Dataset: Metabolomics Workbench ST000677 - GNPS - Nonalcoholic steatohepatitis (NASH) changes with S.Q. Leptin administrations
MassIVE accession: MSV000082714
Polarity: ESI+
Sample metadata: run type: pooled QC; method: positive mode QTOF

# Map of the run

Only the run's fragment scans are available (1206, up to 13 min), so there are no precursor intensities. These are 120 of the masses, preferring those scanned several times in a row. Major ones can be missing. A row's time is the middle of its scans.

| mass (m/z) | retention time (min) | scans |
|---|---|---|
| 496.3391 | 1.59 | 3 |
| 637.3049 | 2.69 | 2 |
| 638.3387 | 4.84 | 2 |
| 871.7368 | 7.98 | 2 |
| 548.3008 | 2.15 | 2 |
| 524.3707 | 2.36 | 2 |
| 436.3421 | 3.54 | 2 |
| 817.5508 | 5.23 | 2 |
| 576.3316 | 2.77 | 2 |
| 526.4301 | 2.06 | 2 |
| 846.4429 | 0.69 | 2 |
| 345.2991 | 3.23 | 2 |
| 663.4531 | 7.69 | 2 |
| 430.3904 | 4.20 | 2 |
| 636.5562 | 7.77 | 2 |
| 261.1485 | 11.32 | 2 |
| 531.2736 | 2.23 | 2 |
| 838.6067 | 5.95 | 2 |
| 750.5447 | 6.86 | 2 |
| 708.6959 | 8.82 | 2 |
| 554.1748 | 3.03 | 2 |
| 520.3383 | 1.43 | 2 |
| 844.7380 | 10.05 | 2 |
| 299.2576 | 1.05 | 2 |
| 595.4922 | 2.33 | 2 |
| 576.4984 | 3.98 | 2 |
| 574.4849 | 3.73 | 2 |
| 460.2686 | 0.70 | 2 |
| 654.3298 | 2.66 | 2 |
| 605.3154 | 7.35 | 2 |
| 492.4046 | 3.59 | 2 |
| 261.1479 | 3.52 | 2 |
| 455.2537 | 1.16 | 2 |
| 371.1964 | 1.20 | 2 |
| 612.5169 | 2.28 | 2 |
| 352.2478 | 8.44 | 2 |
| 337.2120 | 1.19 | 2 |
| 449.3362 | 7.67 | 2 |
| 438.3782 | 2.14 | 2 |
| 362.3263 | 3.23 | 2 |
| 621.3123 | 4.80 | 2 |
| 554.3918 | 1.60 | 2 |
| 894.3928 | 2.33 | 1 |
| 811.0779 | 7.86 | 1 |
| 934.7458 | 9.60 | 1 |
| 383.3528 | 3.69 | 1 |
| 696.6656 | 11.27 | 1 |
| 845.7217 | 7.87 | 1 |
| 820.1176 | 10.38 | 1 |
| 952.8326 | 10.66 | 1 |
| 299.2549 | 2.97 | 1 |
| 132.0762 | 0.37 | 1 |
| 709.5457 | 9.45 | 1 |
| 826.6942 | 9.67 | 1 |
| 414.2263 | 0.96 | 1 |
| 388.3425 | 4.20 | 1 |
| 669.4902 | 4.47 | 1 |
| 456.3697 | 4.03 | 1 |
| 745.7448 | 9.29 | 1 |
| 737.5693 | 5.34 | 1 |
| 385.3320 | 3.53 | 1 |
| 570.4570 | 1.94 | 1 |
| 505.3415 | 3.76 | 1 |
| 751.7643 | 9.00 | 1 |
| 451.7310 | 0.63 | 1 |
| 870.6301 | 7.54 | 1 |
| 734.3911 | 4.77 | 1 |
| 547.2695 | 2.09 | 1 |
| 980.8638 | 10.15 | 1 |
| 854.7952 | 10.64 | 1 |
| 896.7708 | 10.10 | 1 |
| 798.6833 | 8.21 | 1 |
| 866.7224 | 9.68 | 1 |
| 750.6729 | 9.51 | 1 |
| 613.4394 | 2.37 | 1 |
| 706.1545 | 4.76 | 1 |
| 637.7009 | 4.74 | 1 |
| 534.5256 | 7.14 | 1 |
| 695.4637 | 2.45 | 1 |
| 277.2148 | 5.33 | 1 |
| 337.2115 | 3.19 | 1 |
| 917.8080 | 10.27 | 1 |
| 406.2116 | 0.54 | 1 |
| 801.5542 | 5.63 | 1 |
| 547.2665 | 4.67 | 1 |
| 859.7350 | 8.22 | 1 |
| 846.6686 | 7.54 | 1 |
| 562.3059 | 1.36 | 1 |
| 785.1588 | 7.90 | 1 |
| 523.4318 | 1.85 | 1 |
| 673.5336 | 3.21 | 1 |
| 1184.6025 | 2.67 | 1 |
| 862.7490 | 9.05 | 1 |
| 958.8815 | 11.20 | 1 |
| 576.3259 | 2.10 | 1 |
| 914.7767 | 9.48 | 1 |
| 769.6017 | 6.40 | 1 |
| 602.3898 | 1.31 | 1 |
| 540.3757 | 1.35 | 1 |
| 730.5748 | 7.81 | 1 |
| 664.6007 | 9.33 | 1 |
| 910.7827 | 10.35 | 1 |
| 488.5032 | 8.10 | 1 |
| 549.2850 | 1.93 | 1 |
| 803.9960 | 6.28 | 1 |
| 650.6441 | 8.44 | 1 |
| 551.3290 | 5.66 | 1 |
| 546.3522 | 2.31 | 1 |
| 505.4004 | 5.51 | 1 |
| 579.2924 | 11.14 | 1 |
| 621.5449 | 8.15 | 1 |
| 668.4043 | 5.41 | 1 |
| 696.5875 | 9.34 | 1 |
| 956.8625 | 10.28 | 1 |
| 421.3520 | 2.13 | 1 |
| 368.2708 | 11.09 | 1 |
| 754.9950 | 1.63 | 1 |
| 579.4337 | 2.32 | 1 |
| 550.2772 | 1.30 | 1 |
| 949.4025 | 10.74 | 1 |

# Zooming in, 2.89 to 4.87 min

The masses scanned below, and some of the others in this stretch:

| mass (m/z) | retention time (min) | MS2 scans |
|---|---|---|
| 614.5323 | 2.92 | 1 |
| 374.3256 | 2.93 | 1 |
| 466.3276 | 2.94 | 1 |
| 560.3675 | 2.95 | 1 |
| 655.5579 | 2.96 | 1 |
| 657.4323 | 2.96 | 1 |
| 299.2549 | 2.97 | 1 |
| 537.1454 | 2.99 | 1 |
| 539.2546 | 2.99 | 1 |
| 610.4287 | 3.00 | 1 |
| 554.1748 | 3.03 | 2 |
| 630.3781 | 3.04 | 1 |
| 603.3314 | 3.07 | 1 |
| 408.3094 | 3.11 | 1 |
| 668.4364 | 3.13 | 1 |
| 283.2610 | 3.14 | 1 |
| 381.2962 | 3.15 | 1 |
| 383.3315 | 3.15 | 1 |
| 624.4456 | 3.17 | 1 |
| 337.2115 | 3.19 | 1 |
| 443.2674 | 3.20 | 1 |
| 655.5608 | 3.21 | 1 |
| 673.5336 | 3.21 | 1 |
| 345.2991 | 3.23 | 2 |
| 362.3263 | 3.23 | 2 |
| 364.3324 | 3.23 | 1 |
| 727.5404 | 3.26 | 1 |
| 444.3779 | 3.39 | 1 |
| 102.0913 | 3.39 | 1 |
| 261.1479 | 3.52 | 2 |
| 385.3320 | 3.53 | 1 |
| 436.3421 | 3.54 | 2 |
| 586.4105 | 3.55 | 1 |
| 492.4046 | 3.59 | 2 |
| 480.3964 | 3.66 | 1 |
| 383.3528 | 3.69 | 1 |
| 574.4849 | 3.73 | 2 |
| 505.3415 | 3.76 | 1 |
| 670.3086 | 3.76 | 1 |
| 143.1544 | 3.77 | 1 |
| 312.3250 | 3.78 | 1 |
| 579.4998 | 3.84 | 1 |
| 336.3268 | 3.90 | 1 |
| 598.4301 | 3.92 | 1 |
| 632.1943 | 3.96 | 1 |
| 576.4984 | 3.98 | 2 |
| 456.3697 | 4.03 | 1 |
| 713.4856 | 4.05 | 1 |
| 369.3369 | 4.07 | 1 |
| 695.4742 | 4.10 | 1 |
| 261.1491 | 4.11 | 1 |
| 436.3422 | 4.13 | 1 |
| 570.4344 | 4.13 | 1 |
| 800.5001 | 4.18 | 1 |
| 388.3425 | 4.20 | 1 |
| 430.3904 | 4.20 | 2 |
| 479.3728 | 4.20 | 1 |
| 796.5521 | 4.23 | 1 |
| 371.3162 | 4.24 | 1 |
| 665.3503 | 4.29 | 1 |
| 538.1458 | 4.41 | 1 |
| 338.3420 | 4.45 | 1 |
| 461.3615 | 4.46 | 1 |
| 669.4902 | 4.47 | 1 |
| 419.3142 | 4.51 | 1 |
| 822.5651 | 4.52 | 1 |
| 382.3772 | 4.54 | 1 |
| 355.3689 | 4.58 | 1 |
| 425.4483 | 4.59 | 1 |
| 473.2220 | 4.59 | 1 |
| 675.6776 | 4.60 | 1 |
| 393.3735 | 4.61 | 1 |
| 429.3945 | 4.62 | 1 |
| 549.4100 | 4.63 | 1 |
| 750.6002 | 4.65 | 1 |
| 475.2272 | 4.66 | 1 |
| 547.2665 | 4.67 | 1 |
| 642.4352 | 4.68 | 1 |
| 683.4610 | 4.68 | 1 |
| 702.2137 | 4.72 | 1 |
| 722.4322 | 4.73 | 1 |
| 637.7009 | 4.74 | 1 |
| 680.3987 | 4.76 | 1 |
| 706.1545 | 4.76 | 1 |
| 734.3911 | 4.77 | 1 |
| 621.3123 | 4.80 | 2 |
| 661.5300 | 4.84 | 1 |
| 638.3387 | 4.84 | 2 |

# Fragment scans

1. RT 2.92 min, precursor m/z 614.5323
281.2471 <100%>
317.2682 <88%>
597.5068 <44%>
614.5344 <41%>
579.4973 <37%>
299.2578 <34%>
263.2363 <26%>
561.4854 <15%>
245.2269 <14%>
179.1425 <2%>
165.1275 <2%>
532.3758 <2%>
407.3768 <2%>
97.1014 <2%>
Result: C36H72NO6+; most likely C36H68O6 as [M+NH4]+. No structure assigned.
Annotated peaks:
- 245.2269 C18H29+
- 263.2363 C18H31O+
- 281.2471 C18H33O2+
- 299.2578 C18H35O3+
- 317.2682 C18H37O4+
- 561.4854 C36H65O4+ (2 H2O + NH3 lost)
- 579.4973 C36H67O5+ (H2O + NH3 lost)
- 597.5068 C36H69O6+ (NH3 lost)
- 614.5344 C36H72NO6+ (precursor)

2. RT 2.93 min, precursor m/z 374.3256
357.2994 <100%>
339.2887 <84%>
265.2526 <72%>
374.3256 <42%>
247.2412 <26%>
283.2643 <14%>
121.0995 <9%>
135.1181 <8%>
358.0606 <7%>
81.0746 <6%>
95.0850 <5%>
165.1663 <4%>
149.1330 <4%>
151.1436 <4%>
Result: Lipid MG 18:1 (C21H40O4, [M+NH4]+); chains and positions are not fixed.
Annotated peaks:
- 95.0850 C7H11+
- 149.1330 C11H17+
- 247.2412 C18H31+
- 265.2526 C18H33O+
- 283.2643 C18H35O2+ (C3H9NO2 lost)
- 339.2887 C21H39O3+ (H2O + NH3 lost)
- 357.2994 C21H41O4+ (NH3 lost)
- 374.3256 C21H44NO4+ (precursor)

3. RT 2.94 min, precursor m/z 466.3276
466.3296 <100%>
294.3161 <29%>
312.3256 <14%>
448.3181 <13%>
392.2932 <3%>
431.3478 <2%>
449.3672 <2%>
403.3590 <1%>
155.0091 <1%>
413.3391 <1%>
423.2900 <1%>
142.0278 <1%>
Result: C23H49NO6P+; most likely C23H48NO6P as [M+H]+. No structure assigned. Class: Glycerophospholipids.
Annotated peaks:
- 294.3161 C20H40N+
- 312.3256 C20H42NO+
- 392.2932 C20H43NO4P+ (C3H6O2 lost)
- 448.3181 C23H47NO5P+ (H2O lost)
- 466.3296 C23H49NO6P+ (precursor)

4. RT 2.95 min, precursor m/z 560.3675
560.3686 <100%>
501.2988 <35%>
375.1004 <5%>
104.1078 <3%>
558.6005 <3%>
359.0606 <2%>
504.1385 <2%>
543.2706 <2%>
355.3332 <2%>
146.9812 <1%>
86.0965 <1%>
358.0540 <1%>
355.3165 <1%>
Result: The ion is C27H56NNaO7P+. This ion alone may not settle the call.

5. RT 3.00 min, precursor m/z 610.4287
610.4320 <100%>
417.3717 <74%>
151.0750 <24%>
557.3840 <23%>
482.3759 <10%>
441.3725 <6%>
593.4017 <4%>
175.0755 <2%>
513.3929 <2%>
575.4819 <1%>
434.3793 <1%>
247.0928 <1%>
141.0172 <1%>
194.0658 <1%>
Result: C34H60NO8+; most likely C34H56O8 as [M+NH4]+. No structure assigned. Class: Prenol lipids.
Annotated peaks:
- 151.0750 C9H11O2+
- 417.3717 C28H49O2+
- 441.3725 C30H49O2+
- 482.3759 C32H50O3+•
- 557.3840 C34H53O6+ (2 H2O + NH3 lost)
- 593.4017 C34H57O8+ (NH3 lost)
- 610.4320 C34H60NO8+ (precursor)
Chance of each structure for C34H56O8 [M+NH4]+:
- Cc1c(OC2OC(C(=O)O)C(O)C(O)C2O)cc2c(c1C)OC(C)(CCCC(C)CCCC(C)CCCC(C)C)CC2 (in silico) 19%
- none of these 81%

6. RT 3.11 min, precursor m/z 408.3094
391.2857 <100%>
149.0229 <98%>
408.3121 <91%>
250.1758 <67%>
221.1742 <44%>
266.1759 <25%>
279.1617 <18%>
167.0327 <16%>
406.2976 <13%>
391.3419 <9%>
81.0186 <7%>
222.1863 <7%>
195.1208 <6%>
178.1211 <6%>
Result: The ion is C24H42NO4+. Class: Benzene and substituted derivatives.
Annotated peaks:
- 149.0229 C8H5O3+
- 221.1742 C11H25O4+
- 222.1863 C14H24NO+
- 266.1759 C15H24NO3+
- 391.2857 C24H39O4+ (NH3 lost)
- 408.3121 C24H42NO4+ (precursor)

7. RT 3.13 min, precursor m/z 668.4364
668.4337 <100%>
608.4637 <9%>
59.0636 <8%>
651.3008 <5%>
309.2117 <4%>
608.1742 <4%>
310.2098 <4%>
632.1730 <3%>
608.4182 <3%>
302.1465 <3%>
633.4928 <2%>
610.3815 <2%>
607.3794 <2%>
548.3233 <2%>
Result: Mass differences fit C2H4O2 to 608.4182.

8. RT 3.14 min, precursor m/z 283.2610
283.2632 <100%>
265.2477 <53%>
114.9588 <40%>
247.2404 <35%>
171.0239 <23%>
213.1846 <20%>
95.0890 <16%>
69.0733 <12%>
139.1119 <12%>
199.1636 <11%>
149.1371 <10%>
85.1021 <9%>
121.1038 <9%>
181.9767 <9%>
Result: Mass differences fit 2 H2O to 247.2404.

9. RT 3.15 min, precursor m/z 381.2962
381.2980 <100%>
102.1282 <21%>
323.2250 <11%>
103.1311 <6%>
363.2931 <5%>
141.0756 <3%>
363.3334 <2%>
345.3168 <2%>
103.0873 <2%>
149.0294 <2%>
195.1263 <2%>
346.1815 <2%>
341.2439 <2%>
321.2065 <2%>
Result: Low-mass fragments fit 103.0873 C4H11N2O+, 102.1282 C6H16N+.

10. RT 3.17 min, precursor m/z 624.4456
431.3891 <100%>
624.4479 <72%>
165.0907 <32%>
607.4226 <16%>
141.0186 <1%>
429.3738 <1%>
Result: C35H62NO8+; most likely C35H58O8 as [M+NH4]+. No structure assigned. Class: Prenol lipids.
Annotated peaks:
- 165.0907 C10H13O2+
- 431.3891 C29H51O2+
- 607.4226 C35H59O8+ (NH3 lost)
- 624.4479 C35H62NO8+ (precursor)
Chance of each structure for C35H58O8 [M+NH4]+:
- Cc1c(C)c2c(c(C)c1OC1OC(C(=O)O)C(O)C(O)C1O)CCC(C)(CCCC(C)CCCC(C)CCCC(C)C)O2 (in silico) 23%
- none of these 77%

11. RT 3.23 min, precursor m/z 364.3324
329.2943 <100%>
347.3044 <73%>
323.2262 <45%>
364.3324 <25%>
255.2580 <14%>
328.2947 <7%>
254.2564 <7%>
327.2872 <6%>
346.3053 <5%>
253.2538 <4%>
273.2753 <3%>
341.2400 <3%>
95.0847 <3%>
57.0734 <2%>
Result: Mass differences fit NH3 to 347.3044, H2O + NH3 to 329.2943.

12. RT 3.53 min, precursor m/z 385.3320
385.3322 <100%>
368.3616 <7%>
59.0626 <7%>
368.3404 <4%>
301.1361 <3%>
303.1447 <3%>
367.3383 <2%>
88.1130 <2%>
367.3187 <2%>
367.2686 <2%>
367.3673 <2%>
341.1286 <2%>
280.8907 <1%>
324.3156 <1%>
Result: No confident match or formula.

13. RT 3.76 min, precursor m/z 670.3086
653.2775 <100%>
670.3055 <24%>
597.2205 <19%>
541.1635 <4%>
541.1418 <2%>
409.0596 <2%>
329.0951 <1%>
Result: Formula candidates: C32H48NO14+ 0.22.

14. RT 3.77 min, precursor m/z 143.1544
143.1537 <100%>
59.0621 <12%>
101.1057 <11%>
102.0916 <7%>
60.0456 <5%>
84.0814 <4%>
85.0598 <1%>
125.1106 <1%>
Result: Best ion formula, uncertain: C8H19N2+. This ion alone may not settle the call.

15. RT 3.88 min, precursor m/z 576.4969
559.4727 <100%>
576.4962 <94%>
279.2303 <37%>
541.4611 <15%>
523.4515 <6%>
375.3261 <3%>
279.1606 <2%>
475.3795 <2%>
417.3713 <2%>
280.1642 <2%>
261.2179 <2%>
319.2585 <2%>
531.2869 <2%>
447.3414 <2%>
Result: C36H66NO4+; most likely C36H62O4 as [M+NH4]+. No structure assigned. Class: Fatty Acyls.
Annotated peaks:
- 279.2303 C18H31O2+
- 523.4515 C36H59O2+ (2 H2O + NH3 lost)
- 541.4611 C36H61O3+ (H2O + NH3 lost)
- 559.4727 C36H63O4+ (NH3 lost)
- 576.4962 C36H66NO4+ (precursor)

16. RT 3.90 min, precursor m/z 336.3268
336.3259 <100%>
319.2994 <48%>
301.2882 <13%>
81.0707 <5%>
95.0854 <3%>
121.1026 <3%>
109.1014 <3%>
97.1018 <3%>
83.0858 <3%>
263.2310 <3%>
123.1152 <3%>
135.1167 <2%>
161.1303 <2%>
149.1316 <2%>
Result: The ion is C22H42NO+.
Annotated peaks:
- 81.0707 C6H9+
- 83.0858 C6H11+
- 95.0854 C7H11+
- 97.1018 C7H13+
- 109.1014 C8H13+
- 135.1167 C10H15+
- 149.1316 C11H17+
- 301.2882 C22H37+ (H2O + NH3 lost)
- 319.2994 C22H39O+ (NH3 lost)
- 336.3259 C22H42NO+ (precursor)

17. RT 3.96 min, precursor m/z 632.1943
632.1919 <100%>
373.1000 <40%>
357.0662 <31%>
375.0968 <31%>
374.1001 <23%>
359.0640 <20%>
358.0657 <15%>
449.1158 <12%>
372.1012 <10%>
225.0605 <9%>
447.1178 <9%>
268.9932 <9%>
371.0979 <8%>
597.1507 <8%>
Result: Formula candidates: C30H34NO14+ 0.25.

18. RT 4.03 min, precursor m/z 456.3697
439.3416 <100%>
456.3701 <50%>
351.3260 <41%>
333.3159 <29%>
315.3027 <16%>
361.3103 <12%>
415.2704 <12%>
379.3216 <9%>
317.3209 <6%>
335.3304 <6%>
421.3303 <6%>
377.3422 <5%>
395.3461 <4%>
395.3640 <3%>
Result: C26H50NO5+; most likely C26H46O5 as [M+NH4]+. No structure assigned. Class: Fatty Acyls.
Annotated peaks:
- 315.3027 C23H39+
- 317.3209 C23H41+
- 333.3159 C23H41O+
- 335.3304 C23H43O+
- 351.3260 C23H43O2+
- 361.3103 C24H41O2+
- 377.3422 C25H45O2+ (CH5NO3 lost)
- 379.3216 C24H43O3+ (C2H7NO2 lost)
- 421.3303 C26H45O4+ (H2O + NH3 lost)
- 439.3416 C26H47O5+ (NH3 lost)
- 456.3701 C26H50NO5+ (precursor)
Chance of each structure for C26H46O5 [M+NH4]+:
- CCCCCCCCCCCCCCCCCC=C1CC(CO)(COC(C)=O)OC1=O 46%
- none of these 54%

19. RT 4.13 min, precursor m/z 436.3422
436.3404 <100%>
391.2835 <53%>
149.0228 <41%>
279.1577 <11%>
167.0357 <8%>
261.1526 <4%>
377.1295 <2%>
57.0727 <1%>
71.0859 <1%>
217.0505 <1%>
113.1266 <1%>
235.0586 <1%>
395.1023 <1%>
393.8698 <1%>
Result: C26H46NO4+; most likely C26H42O4 as [M+NH4]+. No structure assigned. Class: Benzene and substituted derivatives.
Annotated peaks:
- 149.0228 C8H5O3+
- 279.1577 C16H23O4+
- 391.2835 C24H39O4+ (C2H7N lost)
- 436.3404 C26H46NO4+ (precursor)

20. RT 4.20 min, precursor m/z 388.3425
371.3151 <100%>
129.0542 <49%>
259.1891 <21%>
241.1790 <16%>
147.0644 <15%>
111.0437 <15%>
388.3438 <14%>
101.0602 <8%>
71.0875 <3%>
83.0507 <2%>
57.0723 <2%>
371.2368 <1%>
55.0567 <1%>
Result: The ion is C22H46NO4+. Class: Fatty Acyls.
Annotated peaks:
- 101.0602 C5H9O2+
- 111.0437 C6H7O2+
- 129.0542 C6H9O3+
- 147.0644 C6H11O4+
- 259.1891 C14H27O4+
- 371.3151 C22H43O4+ (NH3 lost)
- 388.3438 C22H46NO4+ (precursor)

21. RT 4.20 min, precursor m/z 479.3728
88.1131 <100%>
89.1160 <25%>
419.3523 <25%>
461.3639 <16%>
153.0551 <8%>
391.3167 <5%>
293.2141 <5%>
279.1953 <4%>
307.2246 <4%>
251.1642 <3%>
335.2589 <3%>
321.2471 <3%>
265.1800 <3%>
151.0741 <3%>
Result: Best ion formula, uncertain: C29H51O5+. The call may need more than this one scan.

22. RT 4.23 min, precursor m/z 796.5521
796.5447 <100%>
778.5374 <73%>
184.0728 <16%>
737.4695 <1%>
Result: Best ion formula, uncertain: C44H79NO9P+.
Annotated peaks:
- 184.0728 C5H15NO4P+
- 778.5374 C44H77NO8P+ (H2O lost)
- 796.5447 C44H79NO9P+ (precursor)

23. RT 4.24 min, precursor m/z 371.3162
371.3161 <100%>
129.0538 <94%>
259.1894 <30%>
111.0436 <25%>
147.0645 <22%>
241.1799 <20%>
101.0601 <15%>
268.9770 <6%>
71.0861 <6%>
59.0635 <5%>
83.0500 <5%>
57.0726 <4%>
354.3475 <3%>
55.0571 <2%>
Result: The ion is C22H43O4+. Class: Fatty Acyls.
Annotated peaks:
- 71.0861 C5H11+
- 83.0500 C5H7O+
- 101.0601 C5H9O2+
- 111.0436 C6H7O2+
- 129.0538 C6H9O3+
- 147.0645 C6H11O4+
- 241.1799 C14H25O3+
- 259.1894 C14H27O4+
- 371.3161 C22H43O4+ (precursor)

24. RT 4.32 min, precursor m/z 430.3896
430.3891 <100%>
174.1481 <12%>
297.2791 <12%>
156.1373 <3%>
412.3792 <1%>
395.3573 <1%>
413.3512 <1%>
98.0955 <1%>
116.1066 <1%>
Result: C25H52NO4+; most likely C25H51NO4 as [M+H]+. No structure assigned. Class: Fatty Acyls.
Annotated peaks:
- 98.0955 C6H12N+
- 116.1066 C6H14NO+
- 156.1373 C9H18NO+
- 174.1481 C9H20NO2+
- 297.2791 C19H37O2+
- 412.3792 C25H50NO3+ (H2O lost)
- 430.3891 C25H52NO4+ (precursor)
Chance of each structure for C25H51NO4 [M+H]+:
- CCCCCCCCCCCCCCCC(=O)OC(C)CN(CC(C)O)CC(C)O (in silico) 17%
- none of these 83%

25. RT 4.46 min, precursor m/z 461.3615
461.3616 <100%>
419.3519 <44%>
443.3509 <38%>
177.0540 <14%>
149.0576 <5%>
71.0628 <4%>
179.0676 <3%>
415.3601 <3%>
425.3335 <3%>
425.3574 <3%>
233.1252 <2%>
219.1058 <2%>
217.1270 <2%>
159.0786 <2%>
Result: Mass differences fit H2O to 443.3509, C2H2O to 419.3519.

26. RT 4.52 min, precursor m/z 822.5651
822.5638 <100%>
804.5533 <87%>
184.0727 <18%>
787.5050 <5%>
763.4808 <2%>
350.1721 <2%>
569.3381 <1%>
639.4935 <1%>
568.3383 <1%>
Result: Probably PC 38:6;O, C46H80NO9P, as [M+H]+.
Annotated peaks:
- 184.0727 C5H15NO4P+
- 804.5533 C46H79NO8P+ (H2O lost)
- 822.5638 C46H81NO9P+ (precursor)

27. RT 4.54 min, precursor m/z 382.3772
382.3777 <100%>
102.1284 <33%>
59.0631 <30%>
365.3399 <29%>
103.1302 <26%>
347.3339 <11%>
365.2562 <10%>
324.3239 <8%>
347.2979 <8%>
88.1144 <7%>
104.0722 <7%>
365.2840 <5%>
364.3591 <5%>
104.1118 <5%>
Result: Low-mass fragments fit 102.1284 C6H16N+.

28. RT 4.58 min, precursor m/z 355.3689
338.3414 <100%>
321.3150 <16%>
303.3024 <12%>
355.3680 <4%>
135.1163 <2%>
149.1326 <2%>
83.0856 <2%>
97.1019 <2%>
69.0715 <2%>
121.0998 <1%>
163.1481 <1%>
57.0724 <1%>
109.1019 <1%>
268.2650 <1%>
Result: Best ion formula, uncertain: C22H47N2O+.
Annotated peaks:
- 338.3414 C22H44NO+ (NH3 lost)
- 355.3680 C22H47N2O+ (precursor)

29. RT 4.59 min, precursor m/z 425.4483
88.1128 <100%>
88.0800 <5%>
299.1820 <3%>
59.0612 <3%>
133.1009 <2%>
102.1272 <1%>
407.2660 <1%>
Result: Best ion formula, uncertain: C27H57N2O+. This scan alone may not settle the call.
Annotated peaks:
- 88.1128 C5H14N+

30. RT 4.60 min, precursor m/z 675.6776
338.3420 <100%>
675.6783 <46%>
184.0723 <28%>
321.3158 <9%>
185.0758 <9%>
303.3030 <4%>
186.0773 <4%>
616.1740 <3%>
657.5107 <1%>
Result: The ion is C44H87N2O2+.
Annotated peaks:
- 303.3030 C22H39+
- 321.3158 C22H41O+
- 338.3420 C22H44NO+
- 675.6783 C44H87N2O2+ (precursor)

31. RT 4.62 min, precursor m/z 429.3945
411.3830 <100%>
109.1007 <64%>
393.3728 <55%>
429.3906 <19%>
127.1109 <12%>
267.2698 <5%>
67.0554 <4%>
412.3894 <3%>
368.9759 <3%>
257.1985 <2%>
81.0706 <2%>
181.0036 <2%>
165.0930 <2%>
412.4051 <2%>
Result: C26H53O4+; most likely C26H52O4 as [M+H]+. No structure assigned. Class: Fatty Acyls.
Annotated peaks:
- 109.1007 C8H13+
- 127.1109 C8H15O+
- 267.2698 C18H35O+
- 393.3728 C26H49O2+ (2 H2O lost)
- 411.3830 C26H51O3+ (H2O lost)
- 429.3906 C26H53O4+ (precursor)

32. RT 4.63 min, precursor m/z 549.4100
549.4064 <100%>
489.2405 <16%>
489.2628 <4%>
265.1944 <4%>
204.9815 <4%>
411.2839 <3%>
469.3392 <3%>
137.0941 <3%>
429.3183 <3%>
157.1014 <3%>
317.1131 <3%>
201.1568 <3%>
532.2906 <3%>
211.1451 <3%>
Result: Low-mass fragments fit 157.1014 C12H13+.

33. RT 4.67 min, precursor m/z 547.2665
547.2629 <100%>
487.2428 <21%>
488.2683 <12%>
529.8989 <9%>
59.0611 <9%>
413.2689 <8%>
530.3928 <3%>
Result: Best ion formula, uncertain: C31H40NaO7+.

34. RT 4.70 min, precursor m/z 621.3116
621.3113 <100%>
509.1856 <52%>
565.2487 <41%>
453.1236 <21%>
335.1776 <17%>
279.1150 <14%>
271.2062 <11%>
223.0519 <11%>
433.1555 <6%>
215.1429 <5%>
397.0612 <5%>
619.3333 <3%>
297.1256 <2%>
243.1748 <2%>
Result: C33H51O7P2+; most likely C33H50O7P2 as [M+H]+. No structure assigned. Class: Benzene and substituted derivatives.
Annotated peaks:
- 215.1429 C15H19O+
- 223.0519 C11H12O3P+
- 243.1748 C17H23O+
- 271.2062 C19H27O+
- 279.1150 C15H20O3P+
- 397.0612 C17H19O7P2+
- 433.1555 C19H31O7P2+
- 453.1236 C21H27O7P2+
- 509.1856 C25H35O7P2+
- 565.2487 C29H43O7P2+ (C4H8 lost)
- 621.3113 C33H51O7P2+ (precursor)

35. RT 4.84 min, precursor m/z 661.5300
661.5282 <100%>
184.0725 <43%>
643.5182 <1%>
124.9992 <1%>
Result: C36H74N2O6P+; most likely C36H73N2O6P as [M+H]+. No structure assigned. Class: Sphingolipids.
Annotated peaks:
- 184.0725 C5H15NO4P+
- 661.5282 C36H74N2O6P+ (precursor)

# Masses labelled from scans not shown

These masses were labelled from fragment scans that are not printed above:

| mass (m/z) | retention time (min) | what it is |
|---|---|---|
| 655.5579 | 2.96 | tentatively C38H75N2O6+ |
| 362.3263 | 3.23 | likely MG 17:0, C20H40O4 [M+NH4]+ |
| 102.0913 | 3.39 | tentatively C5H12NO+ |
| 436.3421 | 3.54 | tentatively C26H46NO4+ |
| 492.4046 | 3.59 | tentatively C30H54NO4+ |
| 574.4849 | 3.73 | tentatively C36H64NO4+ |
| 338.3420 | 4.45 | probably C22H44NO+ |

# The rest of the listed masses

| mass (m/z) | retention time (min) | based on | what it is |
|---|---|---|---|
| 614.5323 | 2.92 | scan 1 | probably C36H68O6 [M+NH4]+ |
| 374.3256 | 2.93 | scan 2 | MG 18:1, C21H40O4 [M+NH4]+ |
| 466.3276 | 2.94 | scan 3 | probably C23H48NO6P [M+H]+ |
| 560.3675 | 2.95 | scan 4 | probably C27H56NNaO7P+ |
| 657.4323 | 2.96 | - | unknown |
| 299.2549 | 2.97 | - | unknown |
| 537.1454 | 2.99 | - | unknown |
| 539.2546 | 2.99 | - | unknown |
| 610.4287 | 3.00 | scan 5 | probably C34H56O8 [M+NH4]+ |
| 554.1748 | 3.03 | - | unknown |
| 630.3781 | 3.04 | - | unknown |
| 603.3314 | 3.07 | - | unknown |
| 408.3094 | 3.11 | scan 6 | C24H42NO4+ |
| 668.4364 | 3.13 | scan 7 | unknown |
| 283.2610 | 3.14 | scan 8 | unknown |
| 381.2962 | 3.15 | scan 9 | unknown |
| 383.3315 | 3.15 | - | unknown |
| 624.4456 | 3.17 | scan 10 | probably C35H58O8 [M+NH4]+ |
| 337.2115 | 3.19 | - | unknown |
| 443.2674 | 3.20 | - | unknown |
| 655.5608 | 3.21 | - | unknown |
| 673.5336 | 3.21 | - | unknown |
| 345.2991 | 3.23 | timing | probably [M+H]+ of the molecule that gives 362.3263 (likely MG 17:0) |
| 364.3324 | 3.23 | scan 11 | unknown |
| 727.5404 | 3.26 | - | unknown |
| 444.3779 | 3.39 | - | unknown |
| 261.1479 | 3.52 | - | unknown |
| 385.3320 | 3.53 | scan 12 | unknown |
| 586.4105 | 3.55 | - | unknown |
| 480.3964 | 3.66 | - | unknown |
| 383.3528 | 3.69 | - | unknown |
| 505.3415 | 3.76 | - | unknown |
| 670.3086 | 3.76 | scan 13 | unknown |
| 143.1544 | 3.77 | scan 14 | tentatively C8H19N2+ |
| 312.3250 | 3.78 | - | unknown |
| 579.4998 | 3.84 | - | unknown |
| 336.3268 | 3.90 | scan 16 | C22H42NO+ |
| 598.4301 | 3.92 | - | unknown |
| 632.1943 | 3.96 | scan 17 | unknown |
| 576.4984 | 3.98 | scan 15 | probably C36H62O4 [M+NH4]+ |
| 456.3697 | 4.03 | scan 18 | probably C26H46O5 [M+NH4]+ |
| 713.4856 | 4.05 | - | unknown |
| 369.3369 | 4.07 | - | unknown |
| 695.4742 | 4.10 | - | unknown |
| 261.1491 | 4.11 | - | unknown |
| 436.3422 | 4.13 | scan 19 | probably C26H42O4 [M+NH4]+ |
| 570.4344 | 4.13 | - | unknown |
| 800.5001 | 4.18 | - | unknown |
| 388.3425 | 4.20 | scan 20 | C22H46NO4+ |
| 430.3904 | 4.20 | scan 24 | probably C25H51NO4 [M+H]+ |
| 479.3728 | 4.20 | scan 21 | tentatively C29H51O5+ |
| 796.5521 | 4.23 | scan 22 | tentatively C44H79NO9P+ |
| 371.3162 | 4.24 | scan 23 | C22H43O4+ |
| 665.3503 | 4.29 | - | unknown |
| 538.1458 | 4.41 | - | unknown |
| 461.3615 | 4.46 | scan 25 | unknown |
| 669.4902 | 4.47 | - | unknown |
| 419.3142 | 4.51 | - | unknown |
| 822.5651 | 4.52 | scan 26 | likely PC 38:6;O, C46H80NO9P [M+H]+ |
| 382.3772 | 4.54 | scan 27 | unknown |
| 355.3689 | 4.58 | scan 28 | tentatively C22H47N2O+ |
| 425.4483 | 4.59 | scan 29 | tentatively C27H57N2O+ |
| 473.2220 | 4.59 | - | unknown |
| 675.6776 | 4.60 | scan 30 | C44H87N2O2+ |
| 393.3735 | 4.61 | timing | probably [M+H-2H2O]+ of the molecule that gives 429.3945 (C26H52O4) |
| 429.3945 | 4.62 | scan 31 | probably C26H52O4 [M+H]+ |
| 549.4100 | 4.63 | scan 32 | unknown |
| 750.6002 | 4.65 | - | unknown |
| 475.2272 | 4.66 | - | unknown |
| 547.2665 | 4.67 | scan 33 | tentatively C31H40NaO7+ |
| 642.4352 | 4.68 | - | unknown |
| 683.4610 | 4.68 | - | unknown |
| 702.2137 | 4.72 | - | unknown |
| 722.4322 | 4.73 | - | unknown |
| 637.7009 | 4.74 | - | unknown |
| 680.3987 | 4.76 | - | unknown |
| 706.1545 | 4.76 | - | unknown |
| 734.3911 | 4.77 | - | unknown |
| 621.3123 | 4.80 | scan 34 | probably C33H50O7P2 [M+H]+ |
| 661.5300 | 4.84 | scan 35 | probably C36H73N2O6P [M+H]+ |
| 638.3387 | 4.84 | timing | probably [M+NH4]+ of the molecule that gives 621.3123 (C33H50O7P2) |

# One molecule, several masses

- At 3.23 min, 2 masses probably come from one molecule, likely MG 17:0 (C20H40O4): 362.3263 [M+NH4]+ and 345.2991 [M+H]+.
- At 4.62 min, 2 masses probably come from one molecule, C26H52O4: 429.3945 [M+H]+ and 393.3735 [M+H-2H2O]+.
- At 4.80 min, 2 masses probably come from one molecule, C33H50O7P2: 621.3123 [M+H]+ and 638.3387 [M+NH4]+.